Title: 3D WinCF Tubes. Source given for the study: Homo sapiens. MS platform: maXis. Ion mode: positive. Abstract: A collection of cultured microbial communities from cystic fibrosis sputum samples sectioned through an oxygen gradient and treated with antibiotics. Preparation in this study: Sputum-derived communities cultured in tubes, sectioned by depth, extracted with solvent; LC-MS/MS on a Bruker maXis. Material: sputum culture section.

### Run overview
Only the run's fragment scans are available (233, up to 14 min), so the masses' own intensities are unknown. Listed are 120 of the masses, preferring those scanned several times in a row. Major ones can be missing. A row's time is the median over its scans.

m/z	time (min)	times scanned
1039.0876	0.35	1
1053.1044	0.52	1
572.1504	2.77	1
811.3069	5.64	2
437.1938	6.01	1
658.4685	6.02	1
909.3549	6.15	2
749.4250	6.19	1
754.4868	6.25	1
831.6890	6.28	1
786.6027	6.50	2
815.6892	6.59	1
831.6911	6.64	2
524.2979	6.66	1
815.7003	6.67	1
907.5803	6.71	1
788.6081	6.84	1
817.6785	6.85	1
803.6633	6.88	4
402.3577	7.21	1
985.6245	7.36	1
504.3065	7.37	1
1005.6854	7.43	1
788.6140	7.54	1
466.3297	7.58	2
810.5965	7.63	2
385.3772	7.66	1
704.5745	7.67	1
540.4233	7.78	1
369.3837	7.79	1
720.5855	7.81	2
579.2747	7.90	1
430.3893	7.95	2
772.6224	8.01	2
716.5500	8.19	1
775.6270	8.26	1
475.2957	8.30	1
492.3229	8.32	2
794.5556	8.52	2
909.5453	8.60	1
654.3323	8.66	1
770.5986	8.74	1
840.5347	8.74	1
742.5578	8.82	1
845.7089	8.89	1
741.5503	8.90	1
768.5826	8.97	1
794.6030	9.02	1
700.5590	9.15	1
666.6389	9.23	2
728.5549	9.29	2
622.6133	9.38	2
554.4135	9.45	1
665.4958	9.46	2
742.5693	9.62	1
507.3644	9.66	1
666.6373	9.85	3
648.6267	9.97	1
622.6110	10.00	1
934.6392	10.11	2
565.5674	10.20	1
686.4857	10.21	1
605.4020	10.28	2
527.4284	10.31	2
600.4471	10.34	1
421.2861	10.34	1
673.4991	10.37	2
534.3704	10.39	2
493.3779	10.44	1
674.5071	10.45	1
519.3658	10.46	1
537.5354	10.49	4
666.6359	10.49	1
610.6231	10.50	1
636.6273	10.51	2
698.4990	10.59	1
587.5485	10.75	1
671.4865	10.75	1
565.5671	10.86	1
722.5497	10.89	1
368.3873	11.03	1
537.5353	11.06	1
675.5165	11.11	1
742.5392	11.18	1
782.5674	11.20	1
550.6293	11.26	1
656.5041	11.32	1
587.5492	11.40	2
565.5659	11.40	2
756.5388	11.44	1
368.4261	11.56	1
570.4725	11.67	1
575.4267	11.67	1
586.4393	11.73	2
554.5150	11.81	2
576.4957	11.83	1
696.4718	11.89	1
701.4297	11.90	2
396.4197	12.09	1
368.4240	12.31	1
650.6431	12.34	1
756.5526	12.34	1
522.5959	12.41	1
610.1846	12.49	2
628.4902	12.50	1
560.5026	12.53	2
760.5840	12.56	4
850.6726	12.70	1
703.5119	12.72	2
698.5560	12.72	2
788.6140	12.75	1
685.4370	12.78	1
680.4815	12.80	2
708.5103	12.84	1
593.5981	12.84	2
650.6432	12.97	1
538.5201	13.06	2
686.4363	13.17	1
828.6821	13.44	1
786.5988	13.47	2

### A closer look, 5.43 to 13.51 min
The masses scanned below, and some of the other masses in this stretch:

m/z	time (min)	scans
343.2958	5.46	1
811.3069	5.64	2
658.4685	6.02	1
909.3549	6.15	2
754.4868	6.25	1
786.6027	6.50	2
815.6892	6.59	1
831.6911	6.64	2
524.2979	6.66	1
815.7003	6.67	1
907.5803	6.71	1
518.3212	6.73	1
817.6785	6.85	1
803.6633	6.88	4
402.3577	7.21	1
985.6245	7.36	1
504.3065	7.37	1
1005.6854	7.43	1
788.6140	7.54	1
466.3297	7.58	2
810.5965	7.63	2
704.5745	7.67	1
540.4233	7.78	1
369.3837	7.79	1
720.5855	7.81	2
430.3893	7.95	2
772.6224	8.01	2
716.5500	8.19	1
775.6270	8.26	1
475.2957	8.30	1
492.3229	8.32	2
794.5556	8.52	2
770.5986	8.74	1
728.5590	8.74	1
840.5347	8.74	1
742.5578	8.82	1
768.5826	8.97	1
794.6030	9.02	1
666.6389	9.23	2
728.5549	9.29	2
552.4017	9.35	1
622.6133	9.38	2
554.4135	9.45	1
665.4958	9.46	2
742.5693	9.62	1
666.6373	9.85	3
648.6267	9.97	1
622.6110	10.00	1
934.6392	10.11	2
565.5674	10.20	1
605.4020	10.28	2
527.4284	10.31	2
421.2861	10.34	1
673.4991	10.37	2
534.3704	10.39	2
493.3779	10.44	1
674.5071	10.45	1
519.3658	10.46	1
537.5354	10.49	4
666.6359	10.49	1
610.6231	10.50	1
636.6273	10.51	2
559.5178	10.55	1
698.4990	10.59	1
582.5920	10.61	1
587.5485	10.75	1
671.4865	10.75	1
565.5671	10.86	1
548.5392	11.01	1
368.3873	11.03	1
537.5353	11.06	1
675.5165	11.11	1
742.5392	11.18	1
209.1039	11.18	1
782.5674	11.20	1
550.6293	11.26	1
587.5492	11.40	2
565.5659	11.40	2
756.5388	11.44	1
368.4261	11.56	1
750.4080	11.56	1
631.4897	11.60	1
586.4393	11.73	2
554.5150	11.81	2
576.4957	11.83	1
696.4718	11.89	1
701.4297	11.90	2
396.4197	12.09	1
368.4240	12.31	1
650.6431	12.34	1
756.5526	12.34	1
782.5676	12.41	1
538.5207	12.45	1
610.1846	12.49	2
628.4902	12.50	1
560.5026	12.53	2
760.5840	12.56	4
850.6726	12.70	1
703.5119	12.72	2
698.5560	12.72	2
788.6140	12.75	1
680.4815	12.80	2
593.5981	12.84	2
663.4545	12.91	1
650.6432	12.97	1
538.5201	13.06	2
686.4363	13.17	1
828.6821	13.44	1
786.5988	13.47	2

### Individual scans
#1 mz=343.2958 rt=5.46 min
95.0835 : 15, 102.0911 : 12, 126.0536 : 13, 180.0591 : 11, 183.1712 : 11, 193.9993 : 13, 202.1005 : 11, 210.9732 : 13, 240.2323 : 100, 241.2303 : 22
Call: Ion formula C19H39N2O3+; adduct and structure open. Class: Carboxylic acids and derivatives.
Peak formulas, by exact mass: 240.2323 C15H30NO+; 126.0536 C6H8NO2+; 102.0911 C5H12NO+

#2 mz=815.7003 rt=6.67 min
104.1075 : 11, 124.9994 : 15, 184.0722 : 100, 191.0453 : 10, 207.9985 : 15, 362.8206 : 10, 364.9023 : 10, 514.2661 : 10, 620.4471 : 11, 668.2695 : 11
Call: Fragments are those of a sphingomyelin. Mass fits SM 42:1;O2, C47H95N2O6P, as [M+H]+.
Peak formulas, by exact mass: 207.9985 C5H7NO6P+; 124.9994 C2H6O4P+; 104.1075 C5H14NO+

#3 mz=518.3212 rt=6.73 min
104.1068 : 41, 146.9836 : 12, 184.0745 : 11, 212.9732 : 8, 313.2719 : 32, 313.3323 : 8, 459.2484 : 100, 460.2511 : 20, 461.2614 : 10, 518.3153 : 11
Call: Lipid LPC 16:0 (C24H50NO7P, [M+Na]+); chains and positions are not fixed.
Peak formulas, by exact mass: 518.3153 C24H50NNaO7P+ (precursor); 461.2614 C21H43NaO7P+ (loss of C3H7N); 459.2484 C21H41NaO7P+ (loss of C3H9N); 313.2719 C19H37O3+; 146.9836 C4H4O4P+; 104.1068 C5H14NO+

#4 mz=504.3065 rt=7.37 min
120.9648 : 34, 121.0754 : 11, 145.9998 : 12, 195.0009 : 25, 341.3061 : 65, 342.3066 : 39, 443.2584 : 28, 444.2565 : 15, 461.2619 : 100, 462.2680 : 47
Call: Ion formula C23H48NNaO7P+; adduct and structure open.
Peak formulas, by exact mass: 461.2619 C21H43NaO7P+ (loss of C2H5N); 341.3061 C21H41O3+; 195.0009 C3H9NaO6P+; 145.9998 C4H5NO3P+

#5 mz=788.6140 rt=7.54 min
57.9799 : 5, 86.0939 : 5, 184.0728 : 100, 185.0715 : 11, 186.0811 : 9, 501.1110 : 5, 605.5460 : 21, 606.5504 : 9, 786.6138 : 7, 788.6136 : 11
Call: phosphatidylcholine; PC 36:1; C44H86NO8P; [M+H]+. Sum composition; the individual chains are not resolved.
Peak formulas, by exact mass: 788.6136 C44H87NO8P+ (precursor); 605.5460 C39H73O4+

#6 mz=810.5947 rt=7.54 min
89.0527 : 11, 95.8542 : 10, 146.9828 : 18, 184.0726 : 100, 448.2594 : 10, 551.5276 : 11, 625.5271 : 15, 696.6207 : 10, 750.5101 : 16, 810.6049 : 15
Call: Ion formula C44H86NNaO8P+; adduct and structure open. Class: Glycerophospholipids. Another ion of the same compound would help confirm this.
Peak formulas, by exact mass: 810.6049 C44H86NNaO8P+ (precursor); 146.9828 C4H4O4P+

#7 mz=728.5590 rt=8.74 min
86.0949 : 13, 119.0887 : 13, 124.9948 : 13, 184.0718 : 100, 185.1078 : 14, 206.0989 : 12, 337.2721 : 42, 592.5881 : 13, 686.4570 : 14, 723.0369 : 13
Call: Ion formula probably C41H79NO7P+. Class: Glycerophospholipids.
Peak formulas, by exact mass: 337.2721 C21H37O3+; 86.0949 C5H12N+

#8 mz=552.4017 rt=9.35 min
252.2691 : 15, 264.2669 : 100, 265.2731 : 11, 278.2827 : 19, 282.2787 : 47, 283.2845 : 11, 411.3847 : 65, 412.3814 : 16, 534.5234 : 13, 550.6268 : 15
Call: Lipid: LPE 23:0 (C28H58NO7P, [M+H]+).
Peak formulas, by exact mass: 411.3847 C26H51O3+; 282.2787 C18H36NO+; 278.2827 C19H36N+; 264.2669 C18H34N+; 252.2691 C17H34N+

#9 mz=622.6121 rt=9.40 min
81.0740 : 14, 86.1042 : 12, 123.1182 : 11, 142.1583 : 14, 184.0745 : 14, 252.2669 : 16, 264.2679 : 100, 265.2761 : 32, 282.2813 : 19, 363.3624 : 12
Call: Level 3: Cer 18:1;O2/22:0 | C40H79NO3 | [M+H]+.
Peak formulas, by exact mass: 363.3624 C25H47O+; 264.2679 C18H34N+; 252.2669 C17H34N+; 142.1583 C9H20N+

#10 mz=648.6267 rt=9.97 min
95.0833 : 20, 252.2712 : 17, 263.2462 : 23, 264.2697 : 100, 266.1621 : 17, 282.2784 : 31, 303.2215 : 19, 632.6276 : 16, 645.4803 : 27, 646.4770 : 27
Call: The fragments point to ceramide: Cer 18:1;O2/24:1, C42H81NO3, [M+H]+.
Peak formulas, by exact mass: 282.2784 C18H36NO+; 264.2697 C18H34N+

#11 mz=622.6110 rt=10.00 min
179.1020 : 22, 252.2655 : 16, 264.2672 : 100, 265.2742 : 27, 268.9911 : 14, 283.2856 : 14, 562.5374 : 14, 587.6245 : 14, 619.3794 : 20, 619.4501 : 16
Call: ceramide; Cer 18:1;O2/22:0; C40H79NO3; [M+H]+.
Peak formulas, by exact mass: 264.2672 C18H34N+; 252.2655 C17H34N+

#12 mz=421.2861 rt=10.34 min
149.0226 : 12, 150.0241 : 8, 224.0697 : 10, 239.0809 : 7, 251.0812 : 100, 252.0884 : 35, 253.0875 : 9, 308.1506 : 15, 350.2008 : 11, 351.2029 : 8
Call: Ion formula probably C27H37N2O2+.
Chance of each structure for C27H36N2O2 [M+H]+: CCCCC(CC)CNc1ccc(NCCC(C)C)c2c1C(=O)c1ccccc1C2=O (20%); 1-(2-ethylhexylamino)-4-(pentylamino)anthracene-9,10-dione, CCCCCNc1ccc(NCC(CC)CCCC)c2c1C(=O)c1ccccc1C2=O (17%); something else (63%)
Peak formulas, by exact mass: 351.2029 C22H27N2O2+ (loss of C5H10); 251.0812 C15H11N2O2+; 239.0809 C14H11N2O2+; 224.0697 C14H10NO2+

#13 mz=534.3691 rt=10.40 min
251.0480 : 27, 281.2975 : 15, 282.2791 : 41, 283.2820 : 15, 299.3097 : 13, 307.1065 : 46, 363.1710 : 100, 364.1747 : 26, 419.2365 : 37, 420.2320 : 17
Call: Ion formula probably C31H53NO4P+. This scan alone may not settle the call.
Peak formulas, by exact mass: 420.2320 C23H35NO4P+; 419.2365 C24H36O4P+; 363.1710 C20H28O4P+; 307.1065 C16H20O4P+; 282.2791 C18H36NO+

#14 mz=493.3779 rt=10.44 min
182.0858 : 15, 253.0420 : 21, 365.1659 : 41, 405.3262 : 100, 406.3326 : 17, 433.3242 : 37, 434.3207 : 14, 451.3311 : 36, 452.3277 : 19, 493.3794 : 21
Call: Losses from the precursor: C3H6 to 451.3311.

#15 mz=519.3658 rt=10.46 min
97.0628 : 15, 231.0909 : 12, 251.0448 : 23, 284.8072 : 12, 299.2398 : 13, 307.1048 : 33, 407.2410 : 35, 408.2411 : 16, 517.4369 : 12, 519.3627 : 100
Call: Ion formula probably C29H52NaO6+. This scan alone may not settle the call.

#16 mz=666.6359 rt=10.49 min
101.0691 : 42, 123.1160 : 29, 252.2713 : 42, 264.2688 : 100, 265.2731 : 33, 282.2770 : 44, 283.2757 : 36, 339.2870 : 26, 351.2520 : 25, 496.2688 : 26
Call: Likely the lipid Cer 42:1;O3 (C42H83NO4, [M+H]+).

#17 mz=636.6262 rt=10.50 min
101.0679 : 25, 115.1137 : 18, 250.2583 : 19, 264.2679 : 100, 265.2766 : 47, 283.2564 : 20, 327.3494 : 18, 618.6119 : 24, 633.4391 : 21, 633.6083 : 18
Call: Level 3: Cer 18:1;O2/23:0 | C41H81NO3 | [M+H]+. Double-bond positions are not determined.
Peak formulas, by exact mass: 618.6119 C41H80NO2+ (loss of H2O); 264.2679 C18H34N+

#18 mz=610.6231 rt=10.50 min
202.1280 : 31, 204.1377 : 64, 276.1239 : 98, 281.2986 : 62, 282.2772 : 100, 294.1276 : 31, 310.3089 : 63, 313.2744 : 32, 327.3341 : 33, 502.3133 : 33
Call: Formula candidates: C38H80N3O2+, score 0.19.

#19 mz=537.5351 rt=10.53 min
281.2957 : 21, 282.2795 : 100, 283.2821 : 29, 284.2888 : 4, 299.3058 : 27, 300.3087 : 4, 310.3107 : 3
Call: Tentatively N-[2-(hexadecanoylamino)ethyl]hexadecanamide, CCCCCCCCCCCCCCCC(=O)NCCNC(=O)CCCCCCCCCCCCCCC or a related isomer (C34H68N2O2, [M+H]+). Class: Fatty Acyls.
Peak formulas, by exact mass: 299.3058 C18H39N2O+; 282.2795 C18H36NO+; 281.2957 C18H37N2+

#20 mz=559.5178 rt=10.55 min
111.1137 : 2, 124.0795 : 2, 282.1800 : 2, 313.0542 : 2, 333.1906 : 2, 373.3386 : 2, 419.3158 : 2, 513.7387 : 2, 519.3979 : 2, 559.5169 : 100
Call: Elutes with scan 19, and together they fit one molecule, C34H68N2O2, as [M+H]+ there and [M+Na]+ here. So this ion is probably C34H68N2NaO2+.

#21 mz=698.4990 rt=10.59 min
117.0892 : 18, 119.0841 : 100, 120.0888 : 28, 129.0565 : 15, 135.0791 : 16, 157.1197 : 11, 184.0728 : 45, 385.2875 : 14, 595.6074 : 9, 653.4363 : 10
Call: Losses from the precursor: C2H7N to 653.4363.

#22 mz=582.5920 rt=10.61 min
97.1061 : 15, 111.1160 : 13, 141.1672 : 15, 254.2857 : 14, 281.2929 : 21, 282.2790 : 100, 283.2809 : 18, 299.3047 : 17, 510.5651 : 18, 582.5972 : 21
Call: Ion formula C36H76N3O2+; adduct and structure open. Another ion of the same compound would help confirm this.

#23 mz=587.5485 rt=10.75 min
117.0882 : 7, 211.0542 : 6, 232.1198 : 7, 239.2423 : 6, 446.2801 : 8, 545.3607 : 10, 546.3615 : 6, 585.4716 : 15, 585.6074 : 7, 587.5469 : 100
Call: Ion formula probably C36H72N2NaO2+. Another ion of the same compound would help confirm this.

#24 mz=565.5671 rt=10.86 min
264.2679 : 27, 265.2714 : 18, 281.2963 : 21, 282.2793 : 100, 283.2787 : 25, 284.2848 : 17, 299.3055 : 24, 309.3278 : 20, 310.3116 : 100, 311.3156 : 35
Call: Ion formula probably C36H73N2O2+.
Chance of each structure for C36H72N2O2 [M+H]+: N-[2-(hexadecanoylamino)ethyl]octadecanamide, CCCCCCCCCCCCCCCCCC(=O)NCCNC(=O)CCCCCCCCCCCCCCC (20%); N-[4-(hexadecanoylamino)butyl]hexadecanamide, CCCCCCCCCCCCCCCC(=O)NCCCCNC(=O)CCCCCCCCCCCCCCC (8%); something else (72%)
Peak formulas, by exact mass: 310.3116 C20H40NO+; 309.3278 C20H41N2+; 299.3055 C18H39N2O+; 282.2793 C18H36NO+; 281.2963 C18H37N2+; 264.2679 C18H34N+

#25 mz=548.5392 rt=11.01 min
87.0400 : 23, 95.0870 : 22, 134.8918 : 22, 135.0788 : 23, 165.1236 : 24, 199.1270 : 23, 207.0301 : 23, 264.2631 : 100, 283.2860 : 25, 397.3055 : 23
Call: Ion formula probably C36H70NO2+. Another ion of the same compound would help confirm this. Much of the strong signal is not assigned to this ion.

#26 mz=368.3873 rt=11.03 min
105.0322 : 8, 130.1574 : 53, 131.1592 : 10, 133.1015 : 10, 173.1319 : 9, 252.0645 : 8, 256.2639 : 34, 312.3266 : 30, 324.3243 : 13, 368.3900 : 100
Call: Ion formula probably C24H50NO+.

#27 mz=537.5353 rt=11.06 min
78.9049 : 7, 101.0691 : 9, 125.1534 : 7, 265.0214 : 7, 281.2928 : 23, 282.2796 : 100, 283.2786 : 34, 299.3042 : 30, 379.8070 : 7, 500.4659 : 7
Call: Ion C34H69N2O2+, likely [M+H]+ of C34H68N2O2; structure open. Class: Fatty Acyls.
Chance of each structure for C34H68N2O2 [M+H]+: N-[2-(hexadecanoylamino)ethyl]hexadecanamide, CCCCCCCCCCCCCCCC(=O)NCCNC(=O)CCCCCCCCCCCCCCC (38%); 2-hexyl-N-[2-(2-hexyldecanoylamino)ethyl]decanamide, CCCCCCCCC(CCCCCC)C(=O)NCCNC(=O)C(CCCCCC)CCCCCCCC (4%); something else (58%)
Peak formulas, by exact mass: 299.3042 C18H39N2O+; 282.2796 C18H36NO+; 281.2928 C18H37N2+

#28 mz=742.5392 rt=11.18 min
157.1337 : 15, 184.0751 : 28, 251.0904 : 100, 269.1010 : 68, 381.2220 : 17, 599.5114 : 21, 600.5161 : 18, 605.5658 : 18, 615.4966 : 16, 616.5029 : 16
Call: Ion formula probably C41H77NO8P+.
Peak formulas, by exact mass: 616.5029 C35H71NO5P+; 615.4966 C39H67O5+; 599.5114 C36H72O4P+; 381.2220 C28H29O+; 251.0904 C13H15O5+

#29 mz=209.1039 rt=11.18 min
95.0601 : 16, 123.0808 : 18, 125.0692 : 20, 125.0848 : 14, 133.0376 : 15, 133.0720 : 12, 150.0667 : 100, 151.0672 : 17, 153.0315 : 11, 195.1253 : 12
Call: Formula candidates: C9H13N4O2+, score 0.09. Low-mass fragments fit 95.0601 C5H7N2+.

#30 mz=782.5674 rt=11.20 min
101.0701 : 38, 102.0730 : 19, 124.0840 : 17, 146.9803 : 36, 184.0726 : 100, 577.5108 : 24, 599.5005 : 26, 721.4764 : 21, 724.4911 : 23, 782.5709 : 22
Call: Likely the lipid PC 36:4 (C44H80NO8P, [M+H]+).
Peak formulas, by exact mass: 782.5709 C44H81NO8P+ (precursor); 724.4911 C40H71NO8P+ (loss of C4H10); 599.5005 C39H67O4+

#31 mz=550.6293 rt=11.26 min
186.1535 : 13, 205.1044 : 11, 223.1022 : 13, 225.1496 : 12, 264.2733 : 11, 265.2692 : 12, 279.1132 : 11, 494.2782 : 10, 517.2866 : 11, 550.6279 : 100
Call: Ion formula probably C38H80N+. Much of the strong signal is not assigned to this ion.

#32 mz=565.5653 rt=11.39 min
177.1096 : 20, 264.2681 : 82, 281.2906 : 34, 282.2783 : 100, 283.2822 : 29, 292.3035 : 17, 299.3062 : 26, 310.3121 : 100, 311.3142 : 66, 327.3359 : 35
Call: Ion formula probably C36H73N2O2+. This scan alone may not settle the call.

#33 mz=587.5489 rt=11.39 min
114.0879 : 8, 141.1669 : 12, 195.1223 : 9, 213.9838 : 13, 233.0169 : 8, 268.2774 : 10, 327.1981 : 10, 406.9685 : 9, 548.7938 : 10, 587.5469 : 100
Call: Ion formula probably C36H72N2NaO2+. Another ion of the same compound would help confirm this.

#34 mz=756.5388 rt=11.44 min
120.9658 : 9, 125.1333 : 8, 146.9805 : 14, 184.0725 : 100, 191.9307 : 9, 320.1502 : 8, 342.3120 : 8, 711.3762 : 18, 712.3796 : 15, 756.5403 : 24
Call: Low-mass fragments fit 125.1333 C9H17+.

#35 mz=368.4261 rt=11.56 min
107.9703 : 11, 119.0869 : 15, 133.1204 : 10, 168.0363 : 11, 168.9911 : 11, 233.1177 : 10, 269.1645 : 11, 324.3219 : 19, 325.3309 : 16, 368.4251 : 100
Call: Ion formula probably C25H54N+. This scan alone may not settle the call.

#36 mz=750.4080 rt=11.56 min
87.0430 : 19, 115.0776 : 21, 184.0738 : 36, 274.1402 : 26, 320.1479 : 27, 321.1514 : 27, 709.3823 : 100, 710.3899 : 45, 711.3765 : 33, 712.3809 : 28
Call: Low-mass fragments fit 87.0430 C4H7O2+.

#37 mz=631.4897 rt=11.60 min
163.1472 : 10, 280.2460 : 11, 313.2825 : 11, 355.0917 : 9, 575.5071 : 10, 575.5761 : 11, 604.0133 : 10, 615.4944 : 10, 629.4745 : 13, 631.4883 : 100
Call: Ion formula probably C39H67O6+. This scan alone may not settle the call.

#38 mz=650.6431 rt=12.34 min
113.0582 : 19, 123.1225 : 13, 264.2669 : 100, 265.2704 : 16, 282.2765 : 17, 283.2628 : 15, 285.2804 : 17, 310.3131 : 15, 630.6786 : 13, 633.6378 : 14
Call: Level 3: Cer 18:1;O2/24:0 | C42H83NO3 | [M+H]+. Double-bond positions are not determined.
Peak formulas, by exact mass: 283.2628 C18H35O2+; 282.2765 C18H36NO+; 264.2669 C18H34N+; 113.0582 C6H9O2+

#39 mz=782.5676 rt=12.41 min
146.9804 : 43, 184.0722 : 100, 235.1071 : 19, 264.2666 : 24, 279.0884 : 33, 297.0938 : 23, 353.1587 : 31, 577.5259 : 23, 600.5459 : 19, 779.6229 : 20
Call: Ion formula C42H82NNaO8P+; adduct and structure open. Another ion of the same compound would help confirm this.
Peak formulas, by exact mass: 146.9804 C2H5NaO4P+

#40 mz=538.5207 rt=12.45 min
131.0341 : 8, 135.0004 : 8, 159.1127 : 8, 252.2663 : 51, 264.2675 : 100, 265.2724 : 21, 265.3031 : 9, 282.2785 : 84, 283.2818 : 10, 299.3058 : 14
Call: Level 3: Cer 18:1;O2/16:0 | C34H67NO3 | [M+H]+. Double-bond positions are not determined.
Peak formulas, by exact mass: 282.2785 C18H36NO+; 264.2675 C18H34N+; 252.2663 C17H34N+

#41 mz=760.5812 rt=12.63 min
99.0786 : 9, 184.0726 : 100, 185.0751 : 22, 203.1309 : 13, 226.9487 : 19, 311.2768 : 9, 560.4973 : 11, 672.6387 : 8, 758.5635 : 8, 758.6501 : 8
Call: Level 3: PC 34:1 | C42H82NO8P | [M+H]+.

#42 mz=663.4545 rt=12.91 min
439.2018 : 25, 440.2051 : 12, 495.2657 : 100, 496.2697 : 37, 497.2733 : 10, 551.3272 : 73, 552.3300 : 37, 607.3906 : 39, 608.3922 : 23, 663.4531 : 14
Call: Level 2: Tris(2,4-di-tert-butylphenyl)phosphate | C42H63O4P | [M+H]+ | CC(C)(C)c1ccc(OP(=O)(Oc2ccc(C(C)(C)C)cc2C(C)(C)C)Oc2ccc(C(C)(C)C)cc2C(C)(C)C)c(C(C)(C)C)c1. Compound class: Organic acids and derivatives > Organic phosphoric acids and derivatives.
Peak formulas, by exact mass: 663.4531 C42H64O4P+ (precursor); 607.3906 C38H56O4P+ (loss of C4H8); 551.3272 C34H48O4P+; 495.2657 C30H40O4P+; 439.2018 C26H32O4P+

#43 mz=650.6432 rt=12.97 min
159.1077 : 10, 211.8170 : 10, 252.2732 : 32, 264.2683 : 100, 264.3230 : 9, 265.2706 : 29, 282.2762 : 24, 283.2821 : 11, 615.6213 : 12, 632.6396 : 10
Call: Fragments are those of a ceramide. Mass fits Cer 18:1;O2/24:0, C42H83NO3, as [M+H]+.
Peak formulas, by exact mass: 282.2762 C18H36NO+; 264.2683 C18H34N+

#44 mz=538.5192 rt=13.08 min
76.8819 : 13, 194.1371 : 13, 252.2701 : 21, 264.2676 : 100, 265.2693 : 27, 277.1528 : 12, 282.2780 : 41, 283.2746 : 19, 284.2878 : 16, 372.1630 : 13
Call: The fragments point to ceramide: Cer 18:1;O2/16:0, C34H67NO3, [M+H]+. Double-bond positions are not determined.
Peak formulas, by exact mass: 282.2780 C18H36NO+; 264.2676 C18H34N+

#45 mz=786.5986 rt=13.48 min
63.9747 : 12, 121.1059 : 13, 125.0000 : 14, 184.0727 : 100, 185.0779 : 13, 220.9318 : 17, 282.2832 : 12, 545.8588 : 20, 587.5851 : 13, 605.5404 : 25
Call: phosphatidylcholine; PC 36:2; C44H84NO8P; [M+H]+.
Peak formulas, by exact mass: 125.0000 C2H6O4P+

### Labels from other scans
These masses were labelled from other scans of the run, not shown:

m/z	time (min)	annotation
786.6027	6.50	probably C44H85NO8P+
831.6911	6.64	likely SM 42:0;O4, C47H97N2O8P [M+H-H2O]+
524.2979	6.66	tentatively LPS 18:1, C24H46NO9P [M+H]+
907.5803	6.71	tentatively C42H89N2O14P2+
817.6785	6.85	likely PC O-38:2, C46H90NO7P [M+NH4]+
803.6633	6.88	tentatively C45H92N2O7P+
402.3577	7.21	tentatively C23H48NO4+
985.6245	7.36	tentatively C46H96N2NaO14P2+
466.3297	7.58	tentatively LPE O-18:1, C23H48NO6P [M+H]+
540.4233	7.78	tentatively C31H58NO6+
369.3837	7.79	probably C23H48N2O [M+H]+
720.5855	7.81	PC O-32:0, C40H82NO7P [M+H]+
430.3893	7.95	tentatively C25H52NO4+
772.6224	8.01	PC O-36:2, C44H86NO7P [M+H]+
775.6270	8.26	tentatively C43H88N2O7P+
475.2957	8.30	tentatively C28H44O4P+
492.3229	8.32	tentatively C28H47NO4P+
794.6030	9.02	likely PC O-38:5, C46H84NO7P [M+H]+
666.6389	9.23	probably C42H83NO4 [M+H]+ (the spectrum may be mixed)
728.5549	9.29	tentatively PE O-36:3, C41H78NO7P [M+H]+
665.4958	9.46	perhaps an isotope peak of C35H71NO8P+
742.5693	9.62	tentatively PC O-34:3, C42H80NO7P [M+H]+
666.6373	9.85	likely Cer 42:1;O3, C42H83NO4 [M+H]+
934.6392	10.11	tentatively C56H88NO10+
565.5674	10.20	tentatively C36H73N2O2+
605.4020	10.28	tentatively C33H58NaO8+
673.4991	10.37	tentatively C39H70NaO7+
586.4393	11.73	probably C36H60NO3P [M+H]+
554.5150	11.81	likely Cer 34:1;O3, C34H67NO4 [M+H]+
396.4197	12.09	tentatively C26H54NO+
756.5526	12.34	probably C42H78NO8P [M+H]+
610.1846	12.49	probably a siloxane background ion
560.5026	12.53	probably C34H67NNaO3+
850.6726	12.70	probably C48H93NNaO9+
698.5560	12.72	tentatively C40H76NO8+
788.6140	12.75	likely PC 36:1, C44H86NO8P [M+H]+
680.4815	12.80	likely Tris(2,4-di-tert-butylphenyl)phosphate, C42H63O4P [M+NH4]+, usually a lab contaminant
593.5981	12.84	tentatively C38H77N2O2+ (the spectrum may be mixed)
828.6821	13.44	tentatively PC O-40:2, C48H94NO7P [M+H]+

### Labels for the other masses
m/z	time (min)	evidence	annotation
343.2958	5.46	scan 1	C19H39N2O3+
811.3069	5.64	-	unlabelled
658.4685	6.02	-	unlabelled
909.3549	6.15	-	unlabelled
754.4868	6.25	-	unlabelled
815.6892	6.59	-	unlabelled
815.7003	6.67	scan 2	SM 42:1;O2, C47H95N2O6P [M+H]+
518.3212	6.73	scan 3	LPC 16:0, C24H50NO7P [M+Na]+
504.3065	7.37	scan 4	C23H48NNaO7P+
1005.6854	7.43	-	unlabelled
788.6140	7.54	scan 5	PC 36:1, C44H86NO8P [M+H]+
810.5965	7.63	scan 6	probably C44H86NNaO8P+
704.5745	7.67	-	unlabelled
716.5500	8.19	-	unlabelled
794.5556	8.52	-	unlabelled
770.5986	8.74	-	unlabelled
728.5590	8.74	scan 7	tentatively C41H79NO7P+
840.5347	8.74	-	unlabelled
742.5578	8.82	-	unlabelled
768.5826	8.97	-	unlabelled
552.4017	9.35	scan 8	LPE 23:0, C28H58NO7P [M+H]+
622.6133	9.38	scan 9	Cer 18:1;O2/22:0, C40H79NO3 [M+H]+
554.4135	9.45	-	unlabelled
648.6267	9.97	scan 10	Cer 18:1;O2/24:1, C42H81NO3 [M+H]+
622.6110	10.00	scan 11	Cer 18:1;O2/22:0, C40H79NO3 [M+H]+
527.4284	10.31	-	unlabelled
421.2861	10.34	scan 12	tentatively C27H37N2O2+
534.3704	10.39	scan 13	tentatively C31H53NO4P+
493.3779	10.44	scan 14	unlabelled
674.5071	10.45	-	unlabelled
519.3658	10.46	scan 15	tentatively C29H52NaO6+
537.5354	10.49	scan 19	tentatively N-[2-(hexadecanoylamino)ethyl]hexadecanamide or an isomer, C34H68N2O2 [M+H]+, usually a lab contaminant
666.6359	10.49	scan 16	likely Cer 42:1;O3, C42H83NO4 [M+H]+
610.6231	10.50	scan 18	unlabelled
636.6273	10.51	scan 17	Cer 18:1;O2/23:0, C41H81NO3 [M+H]+
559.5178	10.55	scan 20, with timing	probably [M+Na]+ of the molecule that gives 537.5354 (tentatively N-[2-(hexadecanoylamino)ethyl]hexadecanamide or an isomer), usually a lab contaminant
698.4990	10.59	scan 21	unlabelled
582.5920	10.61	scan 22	probably C36H76N3O2+
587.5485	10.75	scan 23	tentatively C36H72N2NaO2+
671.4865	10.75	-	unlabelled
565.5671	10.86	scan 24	tentatively C36H73N2O2+
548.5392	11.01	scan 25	tentatively C36H70NO2+ (the spectrum may be mixed)
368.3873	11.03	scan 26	tentatively C24H50NO+
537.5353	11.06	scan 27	probably C34H68N2O2 [M+H]+
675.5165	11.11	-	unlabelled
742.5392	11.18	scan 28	tentatively C41H77NO8P+
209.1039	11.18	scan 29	unlabelled
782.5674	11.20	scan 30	likely PC 36:4, C44H80NO8P [M+H]+
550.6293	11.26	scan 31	tentatively C38H80N+ (the spectrum may be mixed)
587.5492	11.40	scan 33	tentatively C36H72N2NaO2+
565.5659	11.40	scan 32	tentatively C36H73N2O2+
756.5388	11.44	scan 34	unlabelled
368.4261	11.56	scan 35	tentatively C25H54N+
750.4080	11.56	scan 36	unlabelled
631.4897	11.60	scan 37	tentatively C39H67O6+
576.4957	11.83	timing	probably [M+Na]+ of the molecule that gives 554.5150 (likely Cer 34:1;O3)
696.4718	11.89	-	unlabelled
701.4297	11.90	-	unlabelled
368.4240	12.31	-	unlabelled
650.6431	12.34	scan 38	Cer 18:1;O2/24:0, C42H83NO3 [M+H]+
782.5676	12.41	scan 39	probably C42H82NNaO8P+
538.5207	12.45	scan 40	Cer 18:1;O2/16:0, C34H67NO3 [M+H]+
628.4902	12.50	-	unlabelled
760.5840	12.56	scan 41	PC 34:1, C42H82NO8P [M+H]+
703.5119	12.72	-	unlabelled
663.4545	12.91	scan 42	putatively Tris(2,4-di-tert-butylphenyl)phosphate, C42H63O4P [M+H]+, usually a lab contaminant
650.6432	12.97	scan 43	Cer 18:1;O2/24:0, C42H83NO3 [M+H]+
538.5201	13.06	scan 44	Cer 18:1;O2/16:0, C34H67NO3 [M+H]+
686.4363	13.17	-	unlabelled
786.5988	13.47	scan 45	PC 36:2, C44H84NO8P [M+H]+

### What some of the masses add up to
- At 10.49 min, 2 masses probably come from one molecule, tentatively N-[2-(hexadecanoylamino)ethyl]hexadecanamide or an isomer (C34H68N2O2), usually a lab contaminant: 537.5354 [M+H]+ and 559.5178 [M+Na]+.
- At 11.81 min, 2 masses probably come from one molecule, likely Cer 34:1;O3 (C34H67NO4): 554.5150 [M+H]+ and 576.4957 [M+Na]+.